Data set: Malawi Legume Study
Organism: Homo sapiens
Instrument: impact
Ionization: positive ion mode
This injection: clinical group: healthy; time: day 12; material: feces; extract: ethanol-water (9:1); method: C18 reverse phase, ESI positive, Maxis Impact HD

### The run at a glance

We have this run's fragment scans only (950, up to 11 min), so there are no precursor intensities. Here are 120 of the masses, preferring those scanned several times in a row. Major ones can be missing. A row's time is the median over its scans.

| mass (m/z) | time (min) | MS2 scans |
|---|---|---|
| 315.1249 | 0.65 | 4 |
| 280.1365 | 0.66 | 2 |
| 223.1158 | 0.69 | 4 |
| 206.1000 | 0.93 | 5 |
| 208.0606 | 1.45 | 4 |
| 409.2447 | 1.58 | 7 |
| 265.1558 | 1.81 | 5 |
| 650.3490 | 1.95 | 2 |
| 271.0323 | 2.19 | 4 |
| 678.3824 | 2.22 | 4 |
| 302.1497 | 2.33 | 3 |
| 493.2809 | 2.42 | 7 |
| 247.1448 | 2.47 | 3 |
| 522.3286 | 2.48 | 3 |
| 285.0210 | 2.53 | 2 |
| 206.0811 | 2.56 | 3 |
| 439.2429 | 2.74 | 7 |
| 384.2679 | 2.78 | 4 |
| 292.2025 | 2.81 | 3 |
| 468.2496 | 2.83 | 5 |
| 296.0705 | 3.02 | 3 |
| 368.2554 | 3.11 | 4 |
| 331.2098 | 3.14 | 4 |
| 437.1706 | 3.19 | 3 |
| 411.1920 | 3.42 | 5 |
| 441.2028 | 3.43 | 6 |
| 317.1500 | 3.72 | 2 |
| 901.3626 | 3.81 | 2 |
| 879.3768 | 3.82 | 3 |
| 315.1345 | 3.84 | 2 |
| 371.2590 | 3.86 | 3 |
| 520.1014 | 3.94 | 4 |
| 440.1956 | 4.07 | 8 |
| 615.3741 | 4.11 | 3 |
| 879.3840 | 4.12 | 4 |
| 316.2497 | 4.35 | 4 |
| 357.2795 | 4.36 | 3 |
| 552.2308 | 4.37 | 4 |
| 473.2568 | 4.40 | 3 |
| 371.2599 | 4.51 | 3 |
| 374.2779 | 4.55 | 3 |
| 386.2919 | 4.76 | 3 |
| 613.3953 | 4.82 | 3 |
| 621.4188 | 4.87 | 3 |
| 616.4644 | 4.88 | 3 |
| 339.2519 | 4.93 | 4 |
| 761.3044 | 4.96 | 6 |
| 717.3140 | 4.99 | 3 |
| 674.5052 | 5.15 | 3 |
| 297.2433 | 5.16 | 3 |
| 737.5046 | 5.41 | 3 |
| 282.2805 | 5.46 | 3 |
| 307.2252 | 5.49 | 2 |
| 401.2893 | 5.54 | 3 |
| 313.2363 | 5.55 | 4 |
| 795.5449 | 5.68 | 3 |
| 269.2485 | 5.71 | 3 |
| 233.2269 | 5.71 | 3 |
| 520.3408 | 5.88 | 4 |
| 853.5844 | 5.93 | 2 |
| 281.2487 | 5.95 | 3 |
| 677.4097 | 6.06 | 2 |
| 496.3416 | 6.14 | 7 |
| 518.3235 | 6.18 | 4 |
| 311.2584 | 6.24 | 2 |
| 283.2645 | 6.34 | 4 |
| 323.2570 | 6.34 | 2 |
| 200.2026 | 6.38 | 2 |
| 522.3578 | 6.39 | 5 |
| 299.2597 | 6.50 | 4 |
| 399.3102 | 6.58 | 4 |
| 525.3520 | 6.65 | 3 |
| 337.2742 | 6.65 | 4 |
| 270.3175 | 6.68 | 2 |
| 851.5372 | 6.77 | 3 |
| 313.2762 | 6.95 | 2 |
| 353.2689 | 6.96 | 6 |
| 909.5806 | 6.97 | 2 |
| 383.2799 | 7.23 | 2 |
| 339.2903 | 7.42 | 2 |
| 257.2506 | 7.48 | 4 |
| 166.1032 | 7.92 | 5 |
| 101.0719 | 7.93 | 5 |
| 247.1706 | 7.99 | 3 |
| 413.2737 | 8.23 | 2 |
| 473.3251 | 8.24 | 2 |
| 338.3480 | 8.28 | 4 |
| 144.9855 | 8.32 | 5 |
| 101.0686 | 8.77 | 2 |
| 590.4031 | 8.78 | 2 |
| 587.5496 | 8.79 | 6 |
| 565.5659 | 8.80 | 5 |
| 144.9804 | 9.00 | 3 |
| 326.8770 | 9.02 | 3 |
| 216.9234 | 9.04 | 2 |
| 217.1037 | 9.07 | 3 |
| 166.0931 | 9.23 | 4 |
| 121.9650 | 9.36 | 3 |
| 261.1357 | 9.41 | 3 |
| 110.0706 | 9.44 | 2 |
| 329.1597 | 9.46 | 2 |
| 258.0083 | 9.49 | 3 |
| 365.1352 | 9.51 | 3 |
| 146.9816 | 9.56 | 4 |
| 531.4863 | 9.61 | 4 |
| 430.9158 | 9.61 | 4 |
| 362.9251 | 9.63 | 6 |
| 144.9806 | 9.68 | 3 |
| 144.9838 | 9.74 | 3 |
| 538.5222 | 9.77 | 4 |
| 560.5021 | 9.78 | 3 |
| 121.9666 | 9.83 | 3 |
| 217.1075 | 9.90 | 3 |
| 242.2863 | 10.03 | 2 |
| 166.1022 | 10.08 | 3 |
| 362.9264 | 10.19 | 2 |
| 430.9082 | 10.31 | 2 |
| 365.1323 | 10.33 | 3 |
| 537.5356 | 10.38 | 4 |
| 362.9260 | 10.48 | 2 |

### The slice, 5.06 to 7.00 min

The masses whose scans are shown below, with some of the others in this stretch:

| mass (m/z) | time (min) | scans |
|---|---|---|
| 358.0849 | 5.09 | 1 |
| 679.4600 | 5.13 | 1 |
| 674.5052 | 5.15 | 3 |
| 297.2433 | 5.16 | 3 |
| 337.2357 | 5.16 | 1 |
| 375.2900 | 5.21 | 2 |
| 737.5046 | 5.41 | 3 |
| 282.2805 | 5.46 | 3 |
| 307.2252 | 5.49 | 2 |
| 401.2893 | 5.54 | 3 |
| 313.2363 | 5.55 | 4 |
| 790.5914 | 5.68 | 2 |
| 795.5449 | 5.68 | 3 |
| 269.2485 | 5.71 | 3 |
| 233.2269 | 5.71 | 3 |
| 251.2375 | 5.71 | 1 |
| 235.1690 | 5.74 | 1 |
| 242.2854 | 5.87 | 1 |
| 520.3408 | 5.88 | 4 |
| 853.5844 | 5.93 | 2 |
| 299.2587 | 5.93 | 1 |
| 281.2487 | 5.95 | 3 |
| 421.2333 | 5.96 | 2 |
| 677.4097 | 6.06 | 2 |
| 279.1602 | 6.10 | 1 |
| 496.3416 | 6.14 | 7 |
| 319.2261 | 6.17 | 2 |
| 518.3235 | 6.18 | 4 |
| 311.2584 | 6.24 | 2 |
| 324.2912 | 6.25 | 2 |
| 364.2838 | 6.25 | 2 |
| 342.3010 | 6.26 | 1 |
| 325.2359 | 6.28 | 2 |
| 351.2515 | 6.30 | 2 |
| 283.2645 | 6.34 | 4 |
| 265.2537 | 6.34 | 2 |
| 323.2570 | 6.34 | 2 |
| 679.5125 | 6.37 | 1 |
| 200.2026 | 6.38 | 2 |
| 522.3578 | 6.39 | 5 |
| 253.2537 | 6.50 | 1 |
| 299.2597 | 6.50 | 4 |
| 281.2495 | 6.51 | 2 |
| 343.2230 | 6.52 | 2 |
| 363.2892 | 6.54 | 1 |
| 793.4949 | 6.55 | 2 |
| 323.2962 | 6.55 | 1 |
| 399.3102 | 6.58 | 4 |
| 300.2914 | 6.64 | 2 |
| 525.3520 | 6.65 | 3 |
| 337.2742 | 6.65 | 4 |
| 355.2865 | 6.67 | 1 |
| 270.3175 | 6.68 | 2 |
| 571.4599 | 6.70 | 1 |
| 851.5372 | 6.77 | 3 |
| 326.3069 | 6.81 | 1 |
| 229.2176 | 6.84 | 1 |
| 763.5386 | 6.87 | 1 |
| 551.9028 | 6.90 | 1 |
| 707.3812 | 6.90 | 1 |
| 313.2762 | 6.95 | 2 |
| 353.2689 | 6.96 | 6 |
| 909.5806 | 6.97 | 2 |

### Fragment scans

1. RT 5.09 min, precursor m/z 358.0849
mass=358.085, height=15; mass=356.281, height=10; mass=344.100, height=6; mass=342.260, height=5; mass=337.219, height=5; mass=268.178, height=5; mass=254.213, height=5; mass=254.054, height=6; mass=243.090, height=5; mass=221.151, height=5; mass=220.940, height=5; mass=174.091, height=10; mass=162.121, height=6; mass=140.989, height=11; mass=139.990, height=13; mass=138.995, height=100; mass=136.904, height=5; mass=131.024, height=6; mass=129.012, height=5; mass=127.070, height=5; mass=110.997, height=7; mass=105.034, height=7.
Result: [M+H]+ of C19H16ClNO4; best candidate, uncertain: Indomethacin, COc1ccc2c(c1)c(CC(=O)O)c(C)n2C(=O)c1ccc(Cl)cc1. (p = 0.58). Likely class: Indoles and derivatives.
Annotated peaks: 358.085 C19H17ClNO4+ precursor | 174.091 C11H12NO+ | 139.990 C6H3ClNO+ | 138.995 C7H4ClO+ | 105.034 C7H5O+
Chance of each structure for C19H16ClNO4 [M+H]+: 0.58 Indomethacin, COc1ccc2c(c1)c(CC(=O)O)c(C)n2C(=O)c1ccc(Cl)cc1 | 0.09 clometacin, COc1ccc2c(C(=O)c3ccc(Cl)cc3)c(C)n(CC(=O)O)c2c1 | 0.33 something else

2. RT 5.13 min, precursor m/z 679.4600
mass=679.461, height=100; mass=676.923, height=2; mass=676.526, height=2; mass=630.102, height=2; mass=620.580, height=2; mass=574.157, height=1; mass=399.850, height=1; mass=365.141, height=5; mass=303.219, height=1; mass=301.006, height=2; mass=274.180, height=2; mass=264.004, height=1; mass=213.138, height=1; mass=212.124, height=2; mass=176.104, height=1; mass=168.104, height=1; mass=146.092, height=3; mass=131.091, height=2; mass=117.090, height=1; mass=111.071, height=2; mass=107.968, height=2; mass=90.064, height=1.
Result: Best ion formula, uncertain: C33H68NaO12+. This ion alone may not settle the call.

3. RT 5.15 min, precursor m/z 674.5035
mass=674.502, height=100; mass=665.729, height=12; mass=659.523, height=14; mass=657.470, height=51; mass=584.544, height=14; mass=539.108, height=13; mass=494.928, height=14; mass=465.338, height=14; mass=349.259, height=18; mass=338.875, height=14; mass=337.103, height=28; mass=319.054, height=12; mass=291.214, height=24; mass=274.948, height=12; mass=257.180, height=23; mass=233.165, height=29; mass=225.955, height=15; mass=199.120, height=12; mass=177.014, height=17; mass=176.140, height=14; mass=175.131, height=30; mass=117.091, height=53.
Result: Best ion formula, uncertain: C33H72NO12+. This scan alone may not settle the call. Much of the strong signal is not assigned to this ion.

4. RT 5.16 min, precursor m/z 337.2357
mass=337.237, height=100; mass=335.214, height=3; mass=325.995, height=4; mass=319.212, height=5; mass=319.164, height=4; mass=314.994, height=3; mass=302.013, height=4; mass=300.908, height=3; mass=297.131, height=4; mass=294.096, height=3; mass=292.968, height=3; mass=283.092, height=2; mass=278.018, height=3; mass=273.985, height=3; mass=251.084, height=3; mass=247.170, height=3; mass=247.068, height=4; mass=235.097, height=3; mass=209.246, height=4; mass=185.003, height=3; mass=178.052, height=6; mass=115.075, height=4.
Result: Best ion formula, uncertain: C20H33O4+. This scan alone may not settle the call.

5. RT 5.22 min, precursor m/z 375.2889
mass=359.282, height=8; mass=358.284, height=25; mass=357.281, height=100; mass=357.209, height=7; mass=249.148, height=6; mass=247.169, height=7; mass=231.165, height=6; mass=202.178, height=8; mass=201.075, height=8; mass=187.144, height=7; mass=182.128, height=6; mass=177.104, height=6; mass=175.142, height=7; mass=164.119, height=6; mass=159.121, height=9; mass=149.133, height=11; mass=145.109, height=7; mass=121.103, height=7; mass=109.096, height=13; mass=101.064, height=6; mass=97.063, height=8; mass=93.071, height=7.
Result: Composition C24H39O3+; not identified further. (p = 0.99).
Annotated peaks: 357.281 C24H37O2+ (H2O lost) | 249.148 C15H21O3+ | 247.169 C16H23O2+ | 149.133 C11H17+ | 93.071 C7H9+

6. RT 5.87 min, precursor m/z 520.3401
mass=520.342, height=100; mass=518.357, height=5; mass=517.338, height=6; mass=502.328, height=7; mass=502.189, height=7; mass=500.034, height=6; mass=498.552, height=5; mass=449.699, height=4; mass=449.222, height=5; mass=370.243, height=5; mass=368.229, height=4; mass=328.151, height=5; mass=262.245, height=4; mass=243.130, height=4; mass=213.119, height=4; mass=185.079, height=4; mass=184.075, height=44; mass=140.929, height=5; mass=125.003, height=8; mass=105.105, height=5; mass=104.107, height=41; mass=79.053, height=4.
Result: Level 3: LPC 18:2 | C26H50NO7P | [M+H]+.
Annotated peaks: 520.342 C26H51NO7P+ precursor | 502.328 C26H49NO6P+ (H2O lost) | 328.151 C12H27NO7P+ | 104.107 C5H14NO+ | 79.053 C6H7+

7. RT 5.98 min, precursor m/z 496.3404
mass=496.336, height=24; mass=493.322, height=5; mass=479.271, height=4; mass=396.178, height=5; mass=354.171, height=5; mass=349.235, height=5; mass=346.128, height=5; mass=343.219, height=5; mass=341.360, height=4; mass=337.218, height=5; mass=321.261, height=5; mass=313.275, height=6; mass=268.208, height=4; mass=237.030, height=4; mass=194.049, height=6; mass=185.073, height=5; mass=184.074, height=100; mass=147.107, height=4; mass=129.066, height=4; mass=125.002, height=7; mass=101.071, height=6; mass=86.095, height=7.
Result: Composition C24H51NO7P+; not identified further. (p = 1.00). Likely class: Glycerophospholipids.
Annotated peaks: 496.336 C24H51NO7P+ precursor | 349.235 C21H33O4+ | 313.275 C19H37O3+ | 268.208 C19H26N+ | 184.074 C5H15NO4P+

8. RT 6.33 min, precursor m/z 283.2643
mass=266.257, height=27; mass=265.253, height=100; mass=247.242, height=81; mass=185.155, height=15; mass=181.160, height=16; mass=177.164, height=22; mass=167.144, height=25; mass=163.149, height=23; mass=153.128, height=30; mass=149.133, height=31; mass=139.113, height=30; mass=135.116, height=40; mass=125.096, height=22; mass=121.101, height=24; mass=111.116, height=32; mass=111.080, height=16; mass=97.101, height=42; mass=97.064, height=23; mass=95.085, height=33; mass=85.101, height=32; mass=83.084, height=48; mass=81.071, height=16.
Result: Composition C18H35O2+; not identified further. (p = 1.00).
Annotated peaks: 265.253 C18H33O+ (H2O lost) | 247.242 C18H31+ (2 H2O lost) | 185.155 C11H21O2+ (C7H14 lost) | 181.160 C12H21O+ | 167.144 C11H19O+ | 153.128 C10H17O+ | 149.133 C11H17+ | 139.113 C9H15O+ | 135.116 C10H15+ | 125.096 C8H13O+ | 121.101 C9H13+ | 111.080 C7H11O+ | 97.101 C7H13+ | 97.064 C6H9O+ | 95.085 C7H11+ | 85.101 C6H13+ | 83.084 C6H11+ | 81.071 C6H9+

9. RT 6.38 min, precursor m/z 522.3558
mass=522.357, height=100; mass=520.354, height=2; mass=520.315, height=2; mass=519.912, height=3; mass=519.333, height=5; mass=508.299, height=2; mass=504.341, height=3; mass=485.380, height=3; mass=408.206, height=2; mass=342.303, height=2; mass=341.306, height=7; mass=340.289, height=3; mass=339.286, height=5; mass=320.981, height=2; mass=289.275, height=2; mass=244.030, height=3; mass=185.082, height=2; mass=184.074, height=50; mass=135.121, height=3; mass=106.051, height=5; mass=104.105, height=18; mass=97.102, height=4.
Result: Composition C26H53NO7P+; not identified further. (p = 0.99). Likely class: Glycerophospholipids.
Annotated peaks: 342.303 C20H40NO3+ | 341.306 C21H41O3+ | 289.275 C17H37O3+ | 185.082 C9H13O4+ | 184.074 C5H15NO4P+ | 106.051 C3H8NO3+ | 97.102 C7H13+

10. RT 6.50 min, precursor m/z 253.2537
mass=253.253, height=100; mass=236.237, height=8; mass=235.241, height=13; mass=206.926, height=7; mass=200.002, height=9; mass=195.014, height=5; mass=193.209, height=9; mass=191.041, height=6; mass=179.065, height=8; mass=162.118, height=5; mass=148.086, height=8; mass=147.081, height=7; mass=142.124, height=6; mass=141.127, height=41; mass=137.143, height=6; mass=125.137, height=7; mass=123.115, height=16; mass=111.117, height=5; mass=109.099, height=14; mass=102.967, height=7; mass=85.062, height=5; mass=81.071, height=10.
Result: Best ion formula, uncertain: C17H33O+.

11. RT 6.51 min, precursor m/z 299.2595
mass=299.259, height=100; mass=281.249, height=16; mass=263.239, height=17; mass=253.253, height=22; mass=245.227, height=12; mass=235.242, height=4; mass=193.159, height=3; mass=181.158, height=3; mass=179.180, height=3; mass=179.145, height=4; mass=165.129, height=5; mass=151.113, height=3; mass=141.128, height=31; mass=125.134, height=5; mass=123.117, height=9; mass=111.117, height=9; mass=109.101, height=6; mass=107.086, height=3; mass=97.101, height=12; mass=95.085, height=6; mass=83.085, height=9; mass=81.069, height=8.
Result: Composition C18H35O3+; not identified further. (p = 1.00). Likely class: Fatty Acyls.
Annotated peaks: 299.259 C18H35O3+ precursor | 281.249 C18H33O2+ (H2O lost) | 263.239 C18H31O+ (2 H2O lost) | 253.253 C17H33O+ (CH2O2 lost) | 245.227 C18H29+ (3 H2O lost) | 235.242 C17H31+ (CH2O2 + H2O lost) | 181.158 C12H21O+ | 179.180 C13H23+ | 151.113 C10H15O+ | 141.128 C9H17O+ | 123.117 C9H15+ | 111.117 C8H15+ | 109.101 C8H13+ | 107.086 C8H11+ | 97.101 C7H13+ | 95.085 C7H11+ | 83.085 C6H11+ | 81.069 C6H9+

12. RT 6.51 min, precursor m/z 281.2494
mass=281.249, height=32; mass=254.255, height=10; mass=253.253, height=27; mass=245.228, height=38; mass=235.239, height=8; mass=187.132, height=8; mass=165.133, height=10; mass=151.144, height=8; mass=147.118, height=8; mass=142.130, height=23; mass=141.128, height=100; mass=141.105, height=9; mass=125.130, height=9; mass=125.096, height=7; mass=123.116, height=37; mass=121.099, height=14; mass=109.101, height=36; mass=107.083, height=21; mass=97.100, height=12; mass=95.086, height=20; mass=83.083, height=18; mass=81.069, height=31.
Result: Composition C18H33O2+; not identified further. (p = 1.00).
Annotated peaks: 281.249 C18H33O2+ precursor | 253.253 C17H33O+ (CO lost) | 245.228 C18H29+ (2 H2O lost) | 147.118 C11H15+ | 141.128 C9H17O+ | 125.096 C8H13O+ | 123.116 C9H15+ | 109.101 C8H13+ | 97.100 C7H13+ | 95.086 C7H11+ | 81.069 C6H9+

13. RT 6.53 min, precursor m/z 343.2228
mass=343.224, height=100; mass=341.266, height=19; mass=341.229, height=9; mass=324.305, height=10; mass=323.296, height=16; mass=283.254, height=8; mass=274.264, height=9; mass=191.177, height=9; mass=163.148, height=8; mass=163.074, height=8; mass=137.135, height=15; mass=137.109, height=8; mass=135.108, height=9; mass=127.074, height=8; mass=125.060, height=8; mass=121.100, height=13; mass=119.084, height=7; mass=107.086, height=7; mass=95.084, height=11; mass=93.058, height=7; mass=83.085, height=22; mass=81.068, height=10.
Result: Best ion formula, uncertain: C20H32NaO3+. This scan alone may not settle the call.

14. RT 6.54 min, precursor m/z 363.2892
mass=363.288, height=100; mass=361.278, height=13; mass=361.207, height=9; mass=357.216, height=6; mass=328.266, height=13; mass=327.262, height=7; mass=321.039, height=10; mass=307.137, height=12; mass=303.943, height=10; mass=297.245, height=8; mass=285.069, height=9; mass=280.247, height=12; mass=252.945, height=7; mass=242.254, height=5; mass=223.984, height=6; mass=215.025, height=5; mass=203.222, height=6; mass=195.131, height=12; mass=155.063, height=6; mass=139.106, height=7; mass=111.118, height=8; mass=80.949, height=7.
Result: Best ion formula, uncertain: C23H39O3+. This ion alone may not settle the call.

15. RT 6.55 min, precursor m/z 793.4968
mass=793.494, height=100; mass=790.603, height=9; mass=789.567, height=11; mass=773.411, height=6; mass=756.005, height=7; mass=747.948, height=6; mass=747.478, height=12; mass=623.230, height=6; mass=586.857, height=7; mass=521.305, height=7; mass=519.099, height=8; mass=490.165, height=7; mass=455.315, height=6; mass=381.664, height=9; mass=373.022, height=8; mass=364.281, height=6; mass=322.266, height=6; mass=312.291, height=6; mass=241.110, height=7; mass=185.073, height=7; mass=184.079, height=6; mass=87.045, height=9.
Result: Composition C42H75NaO10P+; not identified further. This ion alone may not settle the call.

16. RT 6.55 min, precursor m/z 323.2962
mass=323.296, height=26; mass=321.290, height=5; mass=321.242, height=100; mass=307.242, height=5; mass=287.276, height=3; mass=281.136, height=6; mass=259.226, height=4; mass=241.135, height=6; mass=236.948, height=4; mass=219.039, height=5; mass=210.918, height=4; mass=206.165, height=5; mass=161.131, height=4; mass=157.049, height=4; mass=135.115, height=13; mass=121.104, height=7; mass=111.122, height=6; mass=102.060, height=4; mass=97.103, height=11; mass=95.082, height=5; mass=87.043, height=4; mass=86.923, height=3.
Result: Best ion formula, uncertain: C21H39O2+. This scan alone may not settle the call. Much of the strong signal is not assigned to this ion.

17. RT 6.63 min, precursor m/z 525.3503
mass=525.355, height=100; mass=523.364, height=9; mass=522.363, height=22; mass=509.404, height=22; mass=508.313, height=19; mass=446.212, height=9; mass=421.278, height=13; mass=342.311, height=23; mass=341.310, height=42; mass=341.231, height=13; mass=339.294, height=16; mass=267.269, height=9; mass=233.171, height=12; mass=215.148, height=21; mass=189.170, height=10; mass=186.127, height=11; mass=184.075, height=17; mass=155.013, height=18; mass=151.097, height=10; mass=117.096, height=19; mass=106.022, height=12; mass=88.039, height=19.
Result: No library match. No formula scored well. Small ions: 88.039 C3H6NO2+.

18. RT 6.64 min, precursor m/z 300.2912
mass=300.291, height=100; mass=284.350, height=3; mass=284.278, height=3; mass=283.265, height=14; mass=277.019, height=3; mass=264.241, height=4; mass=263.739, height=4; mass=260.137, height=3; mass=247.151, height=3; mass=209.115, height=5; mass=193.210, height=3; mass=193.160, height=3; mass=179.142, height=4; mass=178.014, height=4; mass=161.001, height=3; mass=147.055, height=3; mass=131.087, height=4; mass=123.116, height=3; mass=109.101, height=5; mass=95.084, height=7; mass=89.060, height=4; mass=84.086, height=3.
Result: Composition C18H38NO2+; not identified further.

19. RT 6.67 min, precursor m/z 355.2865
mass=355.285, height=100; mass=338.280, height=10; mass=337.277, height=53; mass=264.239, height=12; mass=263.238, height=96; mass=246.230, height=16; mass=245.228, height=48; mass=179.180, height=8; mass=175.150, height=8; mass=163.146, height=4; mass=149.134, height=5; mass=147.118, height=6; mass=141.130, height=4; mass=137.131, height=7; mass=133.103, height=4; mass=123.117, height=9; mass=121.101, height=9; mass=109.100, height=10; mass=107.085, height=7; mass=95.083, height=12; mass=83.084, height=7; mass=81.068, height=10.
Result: MG 18:2, C21H38O4, [M+H]+ (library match). (monoacylglycerol).
Annotated peaks: 355.285 C21H39O4+ precursor | 263.238 C18H31O+ (C3H8O3 lost) | 245.228 C18H29+ | 179.180 C13H23+ | 147.118 C11H15+ | 123.117 C9H15+ | 121.101 C9H13+ | 109.100 C8H13+ | 107.085 C8H11+

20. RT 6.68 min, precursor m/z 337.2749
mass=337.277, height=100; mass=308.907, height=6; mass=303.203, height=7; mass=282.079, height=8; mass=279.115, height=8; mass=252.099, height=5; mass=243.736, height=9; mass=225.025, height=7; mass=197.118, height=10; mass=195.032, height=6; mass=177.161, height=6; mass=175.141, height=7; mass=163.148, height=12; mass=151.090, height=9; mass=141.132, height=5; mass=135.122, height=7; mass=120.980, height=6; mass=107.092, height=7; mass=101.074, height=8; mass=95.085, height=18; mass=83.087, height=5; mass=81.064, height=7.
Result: Best ion formula, uncertain: C21H37O3+.

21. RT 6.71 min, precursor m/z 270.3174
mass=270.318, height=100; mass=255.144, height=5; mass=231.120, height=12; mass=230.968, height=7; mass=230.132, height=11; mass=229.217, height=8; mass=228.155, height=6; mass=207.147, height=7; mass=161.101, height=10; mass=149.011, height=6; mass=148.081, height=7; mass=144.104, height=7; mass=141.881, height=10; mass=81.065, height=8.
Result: Best ion formula, uncertain: C18H40N+. This scan alone may not settle the call.

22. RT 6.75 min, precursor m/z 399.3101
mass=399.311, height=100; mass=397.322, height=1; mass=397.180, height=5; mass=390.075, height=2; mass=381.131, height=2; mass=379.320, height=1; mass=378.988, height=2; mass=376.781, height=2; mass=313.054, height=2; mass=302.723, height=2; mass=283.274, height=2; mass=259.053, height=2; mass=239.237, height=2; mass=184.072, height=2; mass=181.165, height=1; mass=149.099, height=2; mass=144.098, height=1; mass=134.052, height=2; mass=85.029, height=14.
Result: Best ion formula, uncertain: C21H44NaO5+. This ion alone may not settle the call.

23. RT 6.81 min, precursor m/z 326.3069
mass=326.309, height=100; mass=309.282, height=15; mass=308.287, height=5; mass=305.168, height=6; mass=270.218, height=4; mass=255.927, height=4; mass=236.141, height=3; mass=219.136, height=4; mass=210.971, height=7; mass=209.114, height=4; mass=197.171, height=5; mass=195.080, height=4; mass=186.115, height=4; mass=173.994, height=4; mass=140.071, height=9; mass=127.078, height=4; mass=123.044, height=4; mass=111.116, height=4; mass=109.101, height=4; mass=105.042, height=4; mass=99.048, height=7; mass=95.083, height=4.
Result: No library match. No formula scored well. Losses from the precursor: NH3 to 309.282. Small ions: 109.101 C8H13+.

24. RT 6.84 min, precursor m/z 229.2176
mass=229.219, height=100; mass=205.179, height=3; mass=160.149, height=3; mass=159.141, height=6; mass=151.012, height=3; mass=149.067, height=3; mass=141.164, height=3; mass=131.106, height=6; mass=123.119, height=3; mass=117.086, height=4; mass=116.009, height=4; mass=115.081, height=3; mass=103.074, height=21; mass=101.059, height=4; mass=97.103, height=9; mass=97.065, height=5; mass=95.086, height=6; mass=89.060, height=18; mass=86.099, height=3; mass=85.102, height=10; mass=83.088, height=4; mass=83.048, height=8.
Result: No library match. No formula scored well. Small ions: 141.164 C10H21+, 89.060 C4H9O2+, 85.102 C6H13+. Often a marker: 89.060 (polyethylene glycol unit); isomers are possible.

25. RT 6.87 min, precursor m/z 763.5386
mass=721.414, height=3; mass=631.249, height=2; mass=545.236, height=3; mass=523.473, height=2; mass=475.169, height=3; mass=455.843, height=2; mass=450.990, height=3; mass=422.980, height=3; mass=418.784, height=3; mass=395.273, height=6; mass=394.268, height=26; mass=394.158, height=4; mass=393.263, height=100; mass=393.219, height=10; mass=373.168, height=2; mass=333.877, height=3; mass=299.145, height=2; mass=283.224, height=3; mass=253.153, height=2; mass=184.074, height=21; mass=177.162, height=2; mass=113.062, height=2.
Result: Best ion formula, uncertain: C42H76NaO10+. (p = 0.56)

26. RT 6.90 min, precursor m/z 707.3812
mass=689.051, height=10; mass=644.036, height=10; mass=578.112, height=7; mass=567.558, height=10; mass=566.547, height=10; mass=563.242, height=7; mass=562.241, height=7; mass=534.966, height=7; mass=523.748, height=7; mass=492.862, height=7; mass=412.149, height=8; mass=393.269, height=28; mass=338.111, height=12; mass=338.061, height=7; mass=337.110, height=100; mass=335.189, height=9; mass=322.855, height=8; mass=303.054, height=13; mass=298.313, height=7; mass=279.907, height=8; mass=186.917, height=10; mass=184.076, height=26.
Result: Best ion formula, uncertain: C42H51N4O6+. (p = 0.55).
Annotated peaks: 563.242 C36H35O6+ | 412.149 C21H22N3O6+ | 335.189 C20H23N4O+ | 184.076 C12H10NO+

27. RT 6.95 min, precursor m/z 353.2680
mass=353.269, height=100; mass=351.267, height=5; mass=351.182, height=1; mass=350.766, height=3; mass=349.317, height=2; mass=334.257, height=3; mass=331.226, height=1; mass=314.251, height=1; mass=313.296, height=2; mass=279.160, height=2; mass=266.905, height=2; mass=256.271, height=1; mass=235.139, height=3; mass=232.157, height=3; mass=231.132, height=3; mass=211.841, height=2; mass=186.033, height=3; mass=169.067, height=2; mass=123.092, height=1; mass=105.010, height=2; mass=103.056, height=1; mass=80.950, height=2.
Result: Composition C21H37O4+; not identified further. This scan alone may not settle the call.

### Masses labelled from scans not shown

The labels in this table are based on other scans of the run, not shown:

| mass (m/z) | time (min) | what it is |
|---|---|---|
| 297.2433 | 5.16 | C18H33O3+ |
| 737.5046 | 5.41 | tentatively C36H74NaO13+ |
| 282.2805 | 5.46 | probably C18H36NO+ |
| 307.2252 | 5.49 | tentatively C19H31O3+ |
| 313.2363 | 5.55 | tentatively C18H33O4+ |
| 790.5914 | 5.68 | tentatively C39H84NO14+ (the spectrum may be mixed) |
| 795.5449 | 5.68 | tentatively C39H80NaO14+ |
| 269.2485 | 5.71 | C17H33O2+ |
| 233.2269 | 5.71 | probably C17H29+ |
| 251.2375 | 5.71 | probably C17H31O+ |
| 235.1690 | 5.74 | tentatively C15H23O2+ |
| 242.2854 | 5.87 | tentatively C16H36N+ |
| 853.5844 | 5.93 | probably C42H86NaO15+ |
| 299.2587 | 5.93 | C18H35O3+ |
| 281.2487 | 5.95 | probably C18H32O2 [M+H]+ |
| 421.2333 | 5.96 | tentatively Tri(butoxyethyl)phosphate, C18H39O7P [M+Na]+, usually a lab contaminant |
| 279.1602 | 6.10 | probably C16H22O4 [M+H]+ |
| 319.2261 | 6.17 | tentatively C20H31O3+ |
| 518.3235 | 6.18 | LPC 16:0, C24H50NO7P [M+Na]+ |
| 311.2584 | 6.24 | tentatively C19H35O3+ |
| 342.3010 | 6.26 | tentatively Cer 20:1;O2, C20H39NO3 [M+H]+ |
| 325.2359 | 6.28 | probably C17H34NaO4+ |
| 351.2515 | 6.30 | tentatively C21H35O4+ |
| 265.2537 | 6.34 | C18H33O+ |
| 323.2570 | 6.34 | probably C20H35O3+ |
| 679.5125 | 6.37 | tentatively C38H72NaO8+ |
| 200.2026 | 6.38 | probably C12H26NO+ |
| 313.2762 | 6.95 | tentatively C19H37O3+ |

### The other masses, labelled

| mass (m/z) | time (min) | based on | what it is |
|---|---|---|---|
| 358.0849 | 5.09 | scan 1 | tentatively Indomethacin, C19H16ClNO4 [M+H]+ |
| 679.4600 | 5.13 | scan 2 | tentatively C33H68NaO12+ |
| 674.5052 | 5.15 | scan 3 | tentatively C33H72NO12+ (the spectrum may be mixed) |
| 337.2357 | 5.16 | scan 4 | tentatively C20H33O4+ |
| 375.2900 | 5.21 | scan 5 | C24H39O3+ |
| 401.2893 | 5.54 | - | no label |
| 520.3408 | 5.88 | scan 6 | LPC 18:2, C26H50NO7P [M+H]+ |
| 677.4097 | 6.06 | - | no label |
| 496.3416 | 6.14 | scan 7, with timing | probably [M+H]+ of the molecule that gives 518.3235 (LPC 16:0) |
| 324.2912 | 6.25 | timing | probably [M+H-H2O]+ of the molecule that gives 342.3010 (tentatively Cer 20:1;O2) |
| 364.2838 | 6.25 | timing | probably [M+Na]+ of the molecule that gives 342.3010 (tentatively Cer 20:1;O2) |
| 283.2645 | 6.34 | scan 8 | C18H35O2+ |
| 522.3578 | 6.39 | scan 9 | C26H53NO7P+ |
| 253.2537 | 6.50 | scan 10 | tentatively C17H33O+ |
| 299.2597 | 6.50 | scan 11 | C18H35O3+ |
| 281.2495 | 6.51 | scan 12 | C18H33O2+ |
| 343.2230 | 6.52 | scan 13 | tentatively C20H32NaO3+ |
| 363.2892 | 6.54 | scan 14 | tentatively C23H39O3+ |
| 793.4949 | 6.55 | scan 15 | probably C42H75NaO10P+ |
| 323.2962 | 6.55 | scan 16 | tentatively C21H39O2+ (the spectrum may be mixed) |
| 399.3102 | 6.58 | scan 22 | tentatively C21H44NaO5+ |
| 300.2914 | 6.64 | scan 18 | probably C18H38NO2+ |
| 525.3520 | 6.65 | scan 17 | no label |
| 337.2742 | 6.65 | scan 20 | tentatively C21H37O3+ |
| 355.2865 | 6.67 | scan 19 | putatively MG 18:2, C21H38O4 [M+H]+ |
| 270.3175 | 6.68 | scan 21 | tentatively C18H40N+ |
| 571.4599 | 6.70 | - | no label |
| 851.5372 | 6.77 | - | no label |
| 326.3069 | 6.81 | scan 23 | no label |
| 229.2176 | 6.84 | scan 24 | no label |
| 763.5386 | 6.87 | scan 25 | tentatively C42H76NaO10+ |
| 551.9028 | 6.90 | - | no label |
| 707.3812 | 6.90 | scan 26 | tentatively C42H51N4O6+ |
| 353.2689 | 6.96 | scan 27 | probably C21H37O4+ |
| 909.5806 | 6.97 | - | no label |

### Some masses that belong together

- At 6.18 min, 2 masses probably come from one molecule, LPC 16:0 (C24H50NO7P): 518.3235 [M+Na]+ and 496.3416 [M+H]+.
- At 6.26 min, 3 masses probably come from one molecule, tentatively Cer 20:1;O2 (C20H39NO3): 342.3010 [M+H]+, 364.2838 [M+Na]+ and 324.2912 [M+H-H2O]+.